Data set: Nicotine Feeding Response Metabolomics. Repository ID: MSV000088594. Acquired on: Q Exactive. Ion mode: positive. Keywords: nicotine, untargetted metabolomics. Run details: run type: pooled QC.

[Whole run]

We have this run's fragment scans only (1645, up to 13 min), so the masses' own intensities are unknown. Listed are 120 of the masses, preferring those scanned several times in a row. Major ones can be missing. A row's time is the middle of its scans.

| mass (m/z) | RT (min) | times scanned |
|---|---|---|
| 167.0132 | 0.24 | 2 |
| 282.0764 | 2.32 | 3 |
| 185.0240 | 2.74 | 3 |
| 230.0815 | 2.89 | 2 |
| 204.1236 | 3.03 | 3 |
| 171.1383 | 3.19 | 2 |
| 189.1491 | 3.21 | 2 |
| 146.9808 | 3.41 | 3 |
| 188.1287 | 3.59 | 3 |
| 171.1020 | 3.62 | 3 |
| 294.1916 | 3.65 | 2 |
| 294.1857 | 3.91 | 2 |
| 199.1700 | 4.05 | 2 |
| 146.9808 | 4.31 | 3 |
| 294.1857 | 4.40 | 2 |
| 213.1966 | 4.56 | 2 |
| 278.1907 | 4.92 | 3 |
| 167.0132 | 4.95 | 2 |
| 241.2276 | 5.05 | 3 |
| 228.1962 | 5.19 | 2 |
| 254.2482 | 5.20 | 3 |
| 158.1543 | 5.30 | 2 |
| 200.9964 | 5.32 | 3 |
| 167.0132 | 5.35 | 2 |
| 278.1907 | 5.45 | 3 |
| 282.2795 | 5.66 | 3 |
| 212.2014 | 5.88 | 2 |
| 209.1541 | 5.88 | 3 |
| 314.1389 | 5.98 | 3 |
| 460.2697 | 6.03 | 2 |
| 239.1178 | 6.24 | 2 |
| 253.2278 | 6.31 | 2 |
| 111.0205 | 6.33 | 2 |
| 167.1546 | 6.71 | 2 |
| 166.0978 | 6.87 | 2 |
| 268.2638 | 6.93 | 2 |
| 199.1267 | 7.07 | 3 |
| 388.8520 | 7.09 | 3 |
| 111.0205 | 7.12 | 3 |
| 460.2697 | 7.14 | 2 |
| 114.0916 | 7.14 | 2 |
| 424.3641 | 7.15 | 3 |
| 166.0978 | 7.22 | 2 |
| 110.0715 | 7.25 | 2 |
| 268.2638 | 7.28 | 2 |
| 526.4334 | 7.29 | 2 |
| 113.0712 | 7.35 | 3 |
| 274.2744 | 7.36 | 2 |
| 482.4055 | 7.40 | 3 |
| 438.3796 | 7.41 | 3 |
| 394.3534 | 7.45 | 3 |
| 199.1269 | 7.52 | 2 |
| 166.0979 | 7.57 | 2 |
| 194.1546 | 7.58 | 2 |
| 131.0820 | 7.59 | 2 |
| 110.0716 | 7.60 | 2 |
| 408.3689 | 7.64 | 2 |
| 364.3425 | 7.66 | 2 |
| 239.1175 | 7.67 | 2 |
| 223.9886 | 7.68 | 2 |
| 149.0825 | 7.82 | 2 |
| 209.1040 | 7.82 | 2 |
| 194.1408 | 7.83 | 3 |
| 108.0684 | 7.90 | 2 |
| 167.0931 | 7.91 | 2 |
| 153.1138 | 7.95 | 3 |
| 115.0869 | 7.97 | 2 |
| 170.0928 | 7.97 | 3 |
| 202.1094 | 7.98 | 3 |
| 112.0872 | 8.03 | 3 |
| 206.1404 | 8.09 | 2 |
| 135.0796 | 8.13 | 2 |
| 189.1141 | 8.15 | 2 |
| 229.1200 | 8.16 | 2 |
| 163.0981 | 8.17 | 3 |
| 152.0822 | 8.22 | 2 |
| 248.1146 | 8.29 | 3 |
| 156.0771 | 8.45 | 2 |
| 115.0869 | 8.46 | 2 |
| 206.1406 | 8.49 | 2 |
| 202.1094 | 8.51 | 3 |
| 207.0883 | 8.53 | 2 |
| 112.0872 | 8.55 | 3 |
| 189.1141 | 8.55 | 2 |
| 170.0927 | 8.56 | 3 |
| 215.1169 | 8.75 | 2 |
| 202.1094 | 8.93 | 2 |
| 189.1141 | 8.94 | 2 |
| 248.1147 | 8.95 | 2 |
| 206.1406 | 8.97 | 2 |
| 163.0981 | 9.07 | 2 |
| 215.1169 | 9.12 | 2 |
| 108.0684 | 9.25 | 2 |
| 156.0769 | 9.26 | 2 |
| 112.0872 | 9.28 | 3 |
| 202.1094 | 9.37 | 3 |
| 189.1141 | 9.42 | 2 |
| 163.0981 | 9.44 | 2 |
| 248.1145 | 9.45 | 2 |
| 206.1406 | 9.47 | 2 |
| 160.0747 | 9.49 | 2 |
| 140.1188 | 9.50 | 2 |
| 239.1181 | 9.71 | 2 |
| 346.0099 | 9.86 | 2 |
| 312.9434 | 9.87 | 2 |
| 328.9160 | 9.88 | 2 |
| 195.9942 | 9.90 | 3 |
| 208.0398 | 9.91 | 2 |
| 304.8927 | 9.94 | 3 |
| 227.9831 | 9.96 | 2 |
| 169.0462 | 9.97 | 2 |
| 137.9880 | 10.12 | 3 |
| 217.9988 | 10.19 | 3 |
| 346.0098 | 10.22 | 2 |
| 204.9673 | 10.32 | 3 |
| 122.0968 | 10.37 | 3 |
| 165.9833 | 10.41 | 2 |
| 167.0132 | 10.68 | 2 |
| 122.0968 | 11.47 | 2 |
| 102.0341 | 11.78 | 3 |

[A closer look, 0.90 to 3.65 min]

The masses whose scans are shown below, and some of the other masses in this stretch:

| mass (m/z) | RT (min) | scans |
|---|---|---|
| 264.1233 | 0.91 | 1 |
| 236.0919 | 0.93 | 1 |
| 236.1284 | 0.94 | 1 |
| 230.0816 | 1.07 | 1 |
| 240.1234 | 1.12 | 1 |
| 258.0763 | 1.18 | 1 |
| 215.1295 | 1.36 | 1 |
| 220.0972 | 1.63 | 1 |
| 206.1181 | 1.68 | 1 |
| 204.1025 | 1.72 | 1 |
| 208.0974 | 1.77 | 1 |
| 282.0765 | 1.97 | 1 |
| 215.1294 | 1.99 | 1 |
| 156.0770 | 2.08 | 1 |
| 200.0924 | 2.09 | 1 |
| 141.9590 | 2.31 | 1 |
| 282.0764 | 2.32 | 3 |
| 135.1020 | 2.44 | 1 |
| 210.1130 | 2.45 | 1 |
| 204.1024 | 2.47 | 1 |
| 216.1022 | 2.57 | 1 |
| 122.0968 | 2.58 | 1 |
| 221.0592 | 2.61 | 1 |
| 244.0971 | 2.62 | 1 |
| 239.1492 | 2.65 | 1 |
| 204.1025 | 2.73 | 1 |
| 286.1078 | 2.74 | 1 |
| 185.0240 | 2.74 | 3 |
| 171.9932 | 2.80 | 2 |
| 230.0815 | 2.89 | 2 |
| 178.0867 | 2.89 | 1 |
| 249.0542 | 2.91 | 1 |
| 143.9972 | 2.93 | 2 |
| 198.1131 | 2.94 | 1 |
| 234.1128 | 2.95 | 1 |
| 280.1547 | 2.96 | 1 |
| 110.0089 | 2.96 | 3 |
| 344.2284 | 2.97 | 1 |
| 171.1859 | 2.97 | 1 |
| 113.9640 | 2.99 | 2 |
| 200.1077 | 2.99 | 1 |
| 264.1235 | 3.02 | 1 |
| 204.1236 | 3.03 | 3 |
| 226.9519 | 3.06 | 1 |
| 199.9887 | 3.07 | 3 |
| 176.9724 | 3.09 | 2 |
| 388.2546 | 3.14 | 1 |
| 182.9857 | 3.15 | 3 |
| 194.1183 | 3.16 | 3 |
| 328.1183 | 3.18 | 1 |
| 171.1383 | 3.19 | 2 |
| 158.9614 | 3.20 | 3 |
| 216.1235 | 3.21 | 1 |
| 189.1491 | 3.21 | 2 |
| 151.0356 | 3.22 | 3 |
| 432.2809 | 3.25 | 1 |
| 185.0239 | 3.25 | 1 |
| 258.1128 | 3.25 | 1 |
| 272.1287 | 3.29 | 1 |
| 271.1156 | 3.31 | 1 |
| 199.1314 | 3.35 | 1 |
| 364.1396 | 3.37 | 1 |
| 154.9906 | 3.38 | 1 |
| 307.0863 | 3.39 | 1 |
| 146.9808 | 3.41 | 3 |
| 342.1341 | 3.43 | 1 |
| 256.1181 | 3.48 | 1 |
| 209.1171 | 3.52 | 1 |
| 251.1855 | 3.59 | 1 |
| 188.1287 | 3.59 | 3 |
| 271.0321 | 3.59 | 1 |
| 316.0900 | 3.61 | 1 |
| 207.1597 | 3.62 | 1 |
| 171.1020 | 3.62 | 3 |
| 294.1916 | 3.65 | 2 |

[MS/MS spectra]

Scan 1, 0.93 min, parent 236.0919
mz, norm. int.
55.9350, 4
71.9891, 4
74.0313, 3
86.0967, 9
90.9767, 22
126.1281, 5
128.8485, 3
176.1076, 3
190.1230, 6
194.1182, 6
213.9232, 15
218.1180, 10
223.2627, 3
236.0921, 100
Not annotated.

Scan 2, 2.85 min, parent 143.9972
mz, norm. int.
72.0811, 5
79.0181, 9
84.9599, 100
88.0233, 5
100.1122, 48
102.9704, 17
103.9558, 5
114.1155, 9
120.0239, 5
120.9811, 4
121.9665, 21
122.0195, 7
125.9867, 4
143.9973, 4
Likely inorganic or metal-containing ion. A better scan would help confirm this.

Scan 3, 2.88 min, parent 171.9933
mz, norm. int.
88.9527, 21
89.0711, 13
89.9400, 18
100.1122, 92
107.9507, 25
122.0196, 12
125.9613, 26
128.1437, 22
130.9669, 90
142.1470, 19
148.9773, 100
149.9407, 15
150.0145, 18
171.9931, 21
Likely inorganic or metal-containing ion.

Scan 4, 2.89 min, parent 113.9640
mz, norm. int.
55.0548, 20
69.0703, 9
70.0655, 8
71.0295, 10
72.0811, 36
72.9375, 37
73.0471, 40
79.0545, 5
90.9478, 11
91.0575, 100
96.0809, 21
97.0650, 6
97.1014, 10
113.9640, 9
No annotation.

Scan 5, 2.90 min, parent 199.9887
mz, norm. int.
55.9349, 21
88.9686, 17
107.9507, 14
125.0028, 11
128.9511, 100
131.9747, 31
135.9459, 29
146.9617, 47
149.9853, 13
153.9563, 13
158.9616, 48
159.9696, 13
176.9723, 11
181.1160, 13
Likely inorganic or metal-containing ion.

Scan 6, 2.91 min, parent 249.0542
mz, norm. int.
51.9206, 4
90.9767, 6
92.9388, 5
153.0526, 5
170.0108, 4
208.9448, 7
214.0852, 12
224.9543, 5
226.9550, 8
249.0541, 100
Best ion formula, uncertain: C11H10ClN4O+. A better scan would help confirm this.

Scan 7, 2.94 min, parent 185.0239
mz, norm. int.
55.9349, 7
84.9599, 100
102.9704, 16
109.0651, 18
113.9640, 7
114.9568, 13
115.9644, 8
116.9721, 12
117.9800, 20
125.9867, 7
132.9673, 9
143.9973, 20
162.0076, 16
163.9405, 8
Likely inorganic or metal-containing ion.

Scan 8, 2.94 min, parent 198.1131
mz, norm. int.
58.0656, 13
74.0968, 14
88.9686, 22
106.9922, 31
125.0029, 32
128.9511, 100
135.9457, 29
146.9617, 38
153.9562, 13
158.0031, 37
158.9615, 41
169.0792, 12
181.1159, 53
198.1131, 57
Low-mass fragments fit 74.0968 C4H12N+, 58.0656 C3H8N+.

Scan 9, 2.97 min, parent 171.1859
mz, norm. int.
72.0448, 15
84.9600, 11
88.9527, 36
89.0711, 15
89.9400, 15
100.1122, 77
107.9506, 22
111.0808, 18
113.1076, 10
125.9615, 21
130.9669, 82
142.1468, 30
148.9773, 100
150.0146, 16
The ion is C10H23N2+. A better scan would help confirm this. Much of the strong signal is not assigned to this ion.

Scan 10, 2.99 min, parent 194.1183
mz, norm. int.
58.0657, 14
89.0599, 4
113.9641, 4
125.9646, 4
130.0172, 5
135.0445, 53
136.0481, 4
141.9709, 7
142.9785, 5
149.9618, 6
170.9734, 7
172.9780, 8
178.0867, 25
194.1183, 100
Likely formula C11H15NO2 ([M+H]+, ion C11H16NO2+).
Annotated peaks: 58.0657 C3H8N+ (C8H8O2 lost) | 135.0445 C8H7O2+ (C3H9N lost) | 178.0867 C10H12NO2+ (CH4 lost) | 194.1183 C11H16NO2+ (precursor)

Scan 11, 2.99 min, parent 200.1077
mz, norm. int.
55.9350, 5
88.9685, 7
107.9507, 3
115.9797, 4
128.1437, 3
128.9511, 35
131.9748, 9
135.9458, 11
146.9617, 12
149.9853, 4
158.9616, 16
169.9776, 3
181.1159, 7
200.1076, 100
Likely inorganic or metal-containing ion.

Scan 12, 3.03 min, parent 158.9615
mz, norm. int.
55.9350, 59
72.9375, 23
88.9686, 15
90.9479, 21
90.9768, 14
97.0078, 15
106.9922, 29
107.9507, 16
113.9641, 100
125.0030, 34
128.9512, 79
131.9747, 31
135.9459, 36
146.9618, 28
Likely salt cluster ion.

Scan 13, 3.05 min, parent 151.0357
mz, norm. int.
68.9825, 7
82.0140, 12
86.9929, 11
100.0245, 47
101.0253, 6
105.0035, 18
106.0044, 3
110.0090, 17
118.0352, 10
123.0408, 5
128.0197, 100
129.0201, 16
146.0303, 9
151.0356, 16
Likely magnesium adduct ion: MgC5H7N2O2+.

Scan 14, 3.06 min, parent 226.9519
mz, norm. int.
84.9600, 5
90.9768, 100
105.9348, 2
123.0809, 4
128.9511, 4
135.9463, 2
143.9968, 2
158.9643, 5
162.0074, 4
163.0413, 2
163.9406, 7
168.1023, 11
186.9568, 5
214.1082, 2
Likely salt cluster ion. A better scan would help confirm this.

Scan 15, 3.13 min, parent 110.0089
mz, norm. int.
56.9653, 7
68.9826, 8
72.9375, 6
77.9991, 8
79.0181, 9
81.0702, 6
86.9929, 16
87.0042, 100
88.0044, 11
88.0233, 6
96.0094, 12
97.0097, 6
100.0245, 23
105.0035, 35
Likely magnesium adduct ion: MgC3H4NO2+.

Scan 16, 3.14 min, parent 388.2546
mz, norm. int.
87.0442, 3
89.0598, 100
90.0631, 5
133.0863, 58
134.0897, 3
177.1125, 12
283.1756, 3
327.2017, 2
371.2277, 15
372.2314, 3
Likely Octaethylene glycol, OCCOCCOCCOCCOCCOCCOCCOCCO (C16H34O9, [M+NH4]+). Likely class: Organooxygen compounds.
Annotated peaks: 89.0598 C4H9O2+ from *CCOCCO | 133.0863 C6H13O3+ from *CCOCCOCCO | 177.1125 C8H17O4+ from *CCOCCOCCOCCO | 371.2277 C16H35O9+ (NH3 lost)
Candidates for C16H34O9 [M+NH4]+, with the chance of each: Octaethylene glycol, OCCOCCOCCOCCOCCOCCOCCOCCO, p=90% | none of these, p=10%

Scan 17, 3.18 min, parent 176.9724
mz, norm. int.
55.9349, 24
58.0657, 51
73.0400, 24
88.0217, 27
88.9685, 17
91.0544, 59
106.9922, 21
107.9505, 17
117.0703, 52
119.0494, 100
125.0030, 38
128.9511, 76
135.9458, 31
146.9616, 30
Likely iron adduct ion: FeC3H7NO4+.

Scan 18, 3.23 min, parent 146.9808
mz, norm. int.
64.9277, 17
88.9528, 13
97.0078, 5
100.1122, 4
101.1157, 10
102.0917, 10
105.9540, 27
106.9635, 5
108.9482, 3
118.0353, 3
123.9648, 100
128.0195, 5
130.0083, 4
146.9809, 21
Likely inorganic or metal-containing ion.

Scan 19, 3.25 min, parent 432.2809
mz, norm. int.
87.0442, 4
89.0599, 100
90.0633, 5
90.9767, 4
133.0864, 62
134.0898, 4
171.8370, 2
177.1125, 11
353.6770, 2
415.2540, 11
Likely Nonaethylene glycol, OCCOCCOCCOCCOCCOCCOCCOCCOCCO (C18H38O10, [M+NH4]+). Likely class: Organooxygen compounds.
Annotated peaks: 89.0599 C4H9O2+ from *CCOCCO | 133.0864 C6H13O3+ from *CCOCCOCCO | 177.1125 C8H17O4+ from *CCOCCOCCOCCO | 415.2540 C18H39O10+ (NH3 lost)
Candidates for C18H38O10 [M+NH4]+, with the chance of each: Nonaethylene glycol, OCCOCCOCCOCCOCCOCCOCCOCCOCCO, p=86% | none of these, p=14%

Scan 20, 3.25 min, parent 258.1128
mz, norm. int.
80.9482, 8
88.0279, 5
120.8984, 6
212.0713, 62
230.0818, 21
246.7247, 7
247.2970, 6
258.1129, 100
Likely formula C15H15NO3 ([M+H]+, ion C15H16NO3+).
Annotated peaks: 212.0713 C13H10NO2+ (C2H6O lost) | 230.0818 C13H12NO3+ (C2H4 lost) | 258.1129 C15H16NO3+ (precursor)
Candidates for C15H15NO3 [M+H]+, with the chance of each: ethyl 6-methyl-4-oxo-2-phenyl-1H-pyridine-3-carboxylate, CCOC(=O)c1c(-c2ccccc2)[nH]c(C)cc1=O, p=14% | CCOC(=O)c1cc2cccc3c2n(c1=O)CCC3, p=7% | CCOC(=O)c1cn2c3c(cccc3c1=O)CCC2, p=6% | CCOC(=O)c1cn2c3c(cccc3c1=O)CC2C, p=4% | none of these, p=69%

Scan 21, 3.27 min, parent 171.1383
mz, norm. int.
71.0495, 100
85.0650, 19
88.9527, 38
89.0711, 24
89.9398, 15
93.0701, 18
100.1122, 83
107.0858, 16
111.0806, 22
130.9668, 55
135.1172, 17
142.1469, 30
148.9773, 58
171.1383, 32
Likely formula C10H18O2 ([M+H]+, ion C10H19O2+). Much of the strong signal is not assigned to this ion.

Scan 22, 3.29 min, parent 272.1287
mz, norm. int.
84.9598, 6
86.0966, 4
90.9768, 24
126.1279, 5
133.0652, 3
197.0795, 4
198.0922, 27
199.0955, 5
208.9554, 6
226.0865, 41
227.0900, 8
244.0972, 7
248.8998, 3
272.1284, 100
Likely formula C16H17NO3 ([M+H]+, ion C16H18NO3+).
Annotated peaks: 86.0966 C5H12N+ (C11H6O3 lost) | 133.0652 C9H9O+ (C7H9NO2 lost) | 198.0922 C13H12NO+ (C3H6O2 lost) | 226.0865 C14H12NO2+ (C2H6O lost) | 244.0972 C14H14NO3+ (C2H4 lost) | 272.1284 C16H18NO3+ (precursor)

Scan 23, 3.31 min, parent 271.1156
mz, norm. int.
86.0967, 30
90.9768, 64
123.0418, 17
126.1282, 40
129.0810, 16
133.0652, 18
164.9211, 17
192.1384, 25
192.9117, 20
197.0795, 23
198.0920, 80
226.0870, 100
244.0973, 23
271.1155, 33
Low-mass fragments fit 86.0967 C5H12N+.

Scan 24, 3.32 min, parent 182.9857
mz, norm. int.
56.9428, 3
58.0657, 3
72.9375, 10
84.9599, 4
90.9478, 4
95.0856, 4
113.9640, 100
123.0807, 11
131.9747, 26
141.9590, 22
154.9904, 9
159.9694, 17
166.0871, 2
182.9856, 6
Likely inorganic or metal-containing ion.

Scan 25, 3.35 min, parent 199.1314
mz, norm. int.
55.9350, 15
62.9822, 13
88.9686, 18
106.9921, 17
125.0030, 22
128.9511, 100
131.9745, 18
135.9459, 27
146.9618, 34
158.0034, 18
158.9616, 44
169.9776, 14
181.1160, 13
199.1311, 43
No annotation.

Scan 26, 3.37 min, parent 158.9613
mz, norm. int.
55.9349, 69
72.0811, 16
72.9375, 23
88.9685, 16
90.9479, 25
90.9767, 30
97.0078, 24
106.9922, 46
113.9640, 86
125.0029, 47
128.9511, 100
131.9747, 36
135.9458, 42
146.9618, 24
Likely salt cluster ion.

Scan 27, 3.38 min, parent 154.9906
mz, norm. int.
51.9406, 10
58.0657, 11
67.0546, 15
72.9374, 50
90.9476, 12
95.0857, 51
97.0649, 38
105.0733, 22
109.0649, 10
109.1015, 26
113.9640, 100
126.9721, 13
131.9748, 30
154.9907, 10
Likely iron adduct ion: FeC4H7N2O+.

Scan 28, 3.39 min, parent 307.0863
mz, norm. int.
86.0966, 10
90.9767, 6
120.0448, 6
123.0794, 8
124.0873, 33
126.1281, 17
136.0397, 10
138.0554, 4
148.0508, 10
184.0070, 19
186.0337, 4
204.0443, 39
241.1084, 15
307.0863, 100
Likely Cc1cc(C)nc(NS(=O)(=O)c2ccc(NC=O)cc2)n1 (C13H14N4O3S, [M+H]+). Likely class: Benzene and substituted derivatives.
Annotated peaks: 120.0448 C7H6NO+ from *c1ccc(NC=O)cc1 | 123.0794 C6H9N3+• | 124.0873 C6H10N3+ from *Nc1nc(C)cc(C)n1 | 136.0397 C7H6NO2+ (C6H9N3OS lost) | 138.0554 C7H8NO2+ (C6H7N3OS lost) | 148.0508 C7H6N3O+ (C6H9NO2S lost) | 184.0070 C7H6NO3S+ from *S(=O)(=O)c1ccc(NC=O)cc1 | 186.0337 C6H8N3O2S+ from *S(=O)(=O)Nc1nc(C)cc(C)n1 | 204.0443 C6H10N3O3S+ (C7H5N lost) | 241.1084 C13H13N4O+ (H2O2S lost) | 307.0863 C13H15N4O3S+ (precursor)
Candidates for C13H14N4O3S [M+H]+, with the chance of each: Cc1cc(C)nc(NS(=O)(=O)c2ccc(NC=O)cc2)n1, p=70% | none of these, p=30%

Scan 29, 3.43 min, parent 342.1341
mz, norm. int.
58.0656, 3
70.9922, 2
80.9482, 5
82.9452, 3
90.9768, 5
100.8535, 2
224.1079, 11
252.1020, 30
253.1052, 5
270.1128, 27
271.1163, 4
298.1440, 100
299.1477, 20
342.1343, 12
Losses from the precursor: CO2 to 298.1440. Candidate ion formulas, none certain: C19H20NO5+, score 0.94. Assuming C19H20NO5+: fragments: 298.1440 C18H20NO3+, 270.1128 C16H16NO3+, 252.1020 C16H14NO2+, 224.1079 C15H14NO+.

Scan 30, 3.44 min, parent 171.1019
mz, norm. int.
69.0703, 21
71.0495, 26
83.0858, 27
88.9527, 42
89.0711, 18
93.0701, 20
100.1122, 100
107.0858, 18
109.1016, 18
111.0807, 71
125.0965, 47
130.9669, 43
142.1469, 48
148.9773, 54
Likely formula C9H14O3 ([M+H]+, ion C9H15O3+). Much of the strong signal is not assigned to this ion.

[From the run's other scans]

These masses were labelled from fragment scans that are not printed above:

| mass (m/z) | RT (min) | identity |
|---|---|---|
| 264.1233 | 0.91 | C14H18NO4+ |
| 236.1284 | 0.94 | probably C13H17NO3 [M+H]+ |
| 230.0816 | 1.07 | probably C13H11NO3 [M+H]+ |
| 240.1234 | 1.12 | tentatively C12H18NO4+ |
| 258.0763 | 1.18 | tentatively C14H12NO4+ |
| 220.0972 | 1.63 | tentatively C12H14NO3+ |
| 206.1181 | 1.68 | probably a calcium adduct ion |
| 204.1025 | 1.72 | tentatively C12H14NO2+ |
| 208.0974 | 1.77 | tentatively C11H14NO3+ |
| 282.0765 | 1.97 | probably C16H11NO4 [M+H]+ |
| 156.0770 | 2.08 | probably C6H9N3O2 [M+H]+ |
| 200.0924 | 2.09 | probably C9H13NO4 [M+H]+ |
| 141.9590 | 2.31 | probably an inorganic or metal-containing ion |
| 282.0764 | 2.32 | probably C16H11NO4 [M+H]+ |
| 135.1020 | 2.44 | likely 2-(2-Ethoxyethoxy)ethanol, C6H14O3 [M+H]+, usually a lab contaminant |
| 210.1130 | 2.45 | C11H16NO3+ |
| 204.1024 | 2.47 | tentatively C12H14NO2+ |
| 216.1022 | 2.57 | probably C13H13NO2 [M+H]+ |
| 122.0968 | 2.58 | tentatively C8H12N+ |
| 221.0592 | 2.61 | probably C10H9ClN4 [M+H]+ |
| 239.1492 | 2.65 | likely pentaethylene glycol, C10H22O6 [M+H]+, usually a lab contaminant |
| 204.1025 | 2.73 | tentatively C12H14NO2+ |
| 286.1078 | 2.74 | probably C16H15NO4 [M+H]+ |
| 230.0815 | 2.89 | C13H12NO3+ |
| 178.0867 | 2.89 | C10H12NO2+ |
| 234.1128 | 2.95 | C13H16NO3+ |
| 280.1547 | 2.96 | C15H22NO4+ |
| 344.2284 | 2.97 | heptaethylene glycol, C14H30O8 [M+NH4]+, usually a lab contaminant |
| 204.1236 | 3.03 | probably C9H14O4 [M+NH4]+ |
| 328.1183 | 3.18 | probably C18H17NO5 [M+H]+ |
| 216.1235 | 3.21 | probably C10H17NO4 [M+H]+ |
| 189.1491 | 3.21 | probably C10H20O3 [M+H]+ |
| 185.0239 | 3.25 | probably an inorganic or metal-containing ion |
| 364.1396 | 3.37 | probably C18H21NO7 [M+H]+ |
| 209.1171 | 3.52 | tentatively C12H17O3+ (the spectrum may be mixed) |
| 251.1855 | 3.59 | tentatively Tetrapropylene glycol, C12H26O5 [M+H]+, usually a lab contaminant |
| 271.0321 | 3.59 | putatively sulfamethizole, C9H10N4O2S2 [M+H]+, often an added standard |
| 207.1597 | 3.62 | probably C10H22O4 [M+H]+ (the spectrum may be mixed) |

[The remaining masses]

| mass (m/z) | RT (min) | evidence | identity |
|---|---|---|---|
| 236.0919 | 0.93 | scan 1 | unknown |
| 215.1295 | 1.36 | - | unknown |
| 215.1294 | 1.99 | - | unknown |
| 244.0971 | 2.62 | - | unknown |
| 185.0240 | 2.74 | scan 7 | probably an inorganic or metal-containing ion |
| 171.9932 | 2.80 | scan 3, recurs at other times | probably an inorganic or metal-containing ion (perhaps background, or a peak's tail) |
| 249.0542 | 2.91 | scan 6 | tentatively C11H10ClN4O+ |
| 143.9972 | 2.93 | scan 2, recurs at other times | probably an inorganic or metal-containing ion (perhaps background, or a peak's tail) |
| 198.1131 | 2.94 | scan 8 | unknown |
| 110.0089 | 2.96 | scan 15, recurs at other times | probably a magnesium adduct ion (perhaps background, or a peak's tail) |
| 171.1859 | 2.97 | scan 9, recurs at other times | probably C10H23N2+ (the spectrum may be mixed) (perhaps background, or a peak's tail) |
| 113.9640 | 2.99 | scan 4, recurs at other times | unknown (perhaps background, or a peak's tail) |
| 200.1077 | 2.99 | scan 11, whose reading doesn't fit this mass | unknown |
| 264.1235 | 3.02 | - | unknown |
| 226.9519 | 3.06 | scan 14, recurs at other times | probably a salt cluster ion (perhaps background, or a peak's tail) |
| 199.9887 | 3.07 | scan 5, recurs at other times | probably an inorganic or metal-containing ion (perhaps background, or a peak's tail) |
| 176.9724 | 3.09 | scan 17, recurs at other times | probably an iron adduct ion (perhaps background, or a peak's tail) |
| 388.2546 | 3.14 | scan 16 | likely Octaethylene glycol, C16H34O9 [M+NH4]+, usually a lab contaminant |
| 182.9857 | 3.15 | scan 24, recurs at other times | probably an inorganic or metal-containing ion (perhaps background, or a peak's tail) |
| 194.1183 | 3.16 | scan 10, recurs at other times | probably C11H15NO2 [M+H]+ (perhaps background, or a peak's tail) |
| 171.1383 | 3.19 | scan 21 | probably C10H18O2 [M+H]+ (the spectrum may be mixed) |
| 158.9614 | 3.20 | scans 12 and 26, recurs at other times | probably a salt cluster ion (perhaps background, or a peak's tail) |
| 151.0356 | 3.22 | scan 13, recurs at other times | probably a magnesium adduct ion (perhaps background, or a peak's tail) |
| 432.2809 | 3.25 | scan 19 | likely Nonaethylene glycol, C18H38O10 [M+NH4]+, usually a lab contaminant |
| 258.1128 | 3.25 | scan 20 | probably C15H15NO3 [M+H]+ |
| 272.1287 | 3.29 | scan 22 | probably C16H17NO3 [M+H]+ |
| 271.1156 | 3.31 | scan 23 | unknown |
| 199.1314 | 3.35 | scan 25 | unknown |
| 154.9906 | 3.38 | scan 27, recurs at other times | probably an iron adduct ion (perhaps background, or a peak's tail) |
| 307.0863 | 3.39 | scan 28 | likely Cc1cc(C)nc(NS(=O)(=O)c2ccc(NC=O)cc2)n1, C13H14N4O3S [M+H]+ |
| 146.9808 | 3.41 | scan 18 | probably an inorganic or metal-containing ion |
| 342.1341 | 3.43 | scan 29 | unknown |
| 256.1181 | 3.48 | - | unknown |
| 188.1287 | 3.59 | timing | probably [M+NH4]+ of the molecule that gives 171.1020 (C9H14O3) |
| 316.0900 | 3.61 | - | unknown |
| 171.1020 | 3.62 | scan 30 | probably C9H14O3 [M+H]+ (the spectrum may be mixed) |
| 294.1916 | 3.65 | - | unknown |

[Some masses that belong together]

- At 3.62 min, 2 masses probably come from one molecule, C9H14O3: 171.1020 [M+H]+ and 188.1287 [M+NH4]+.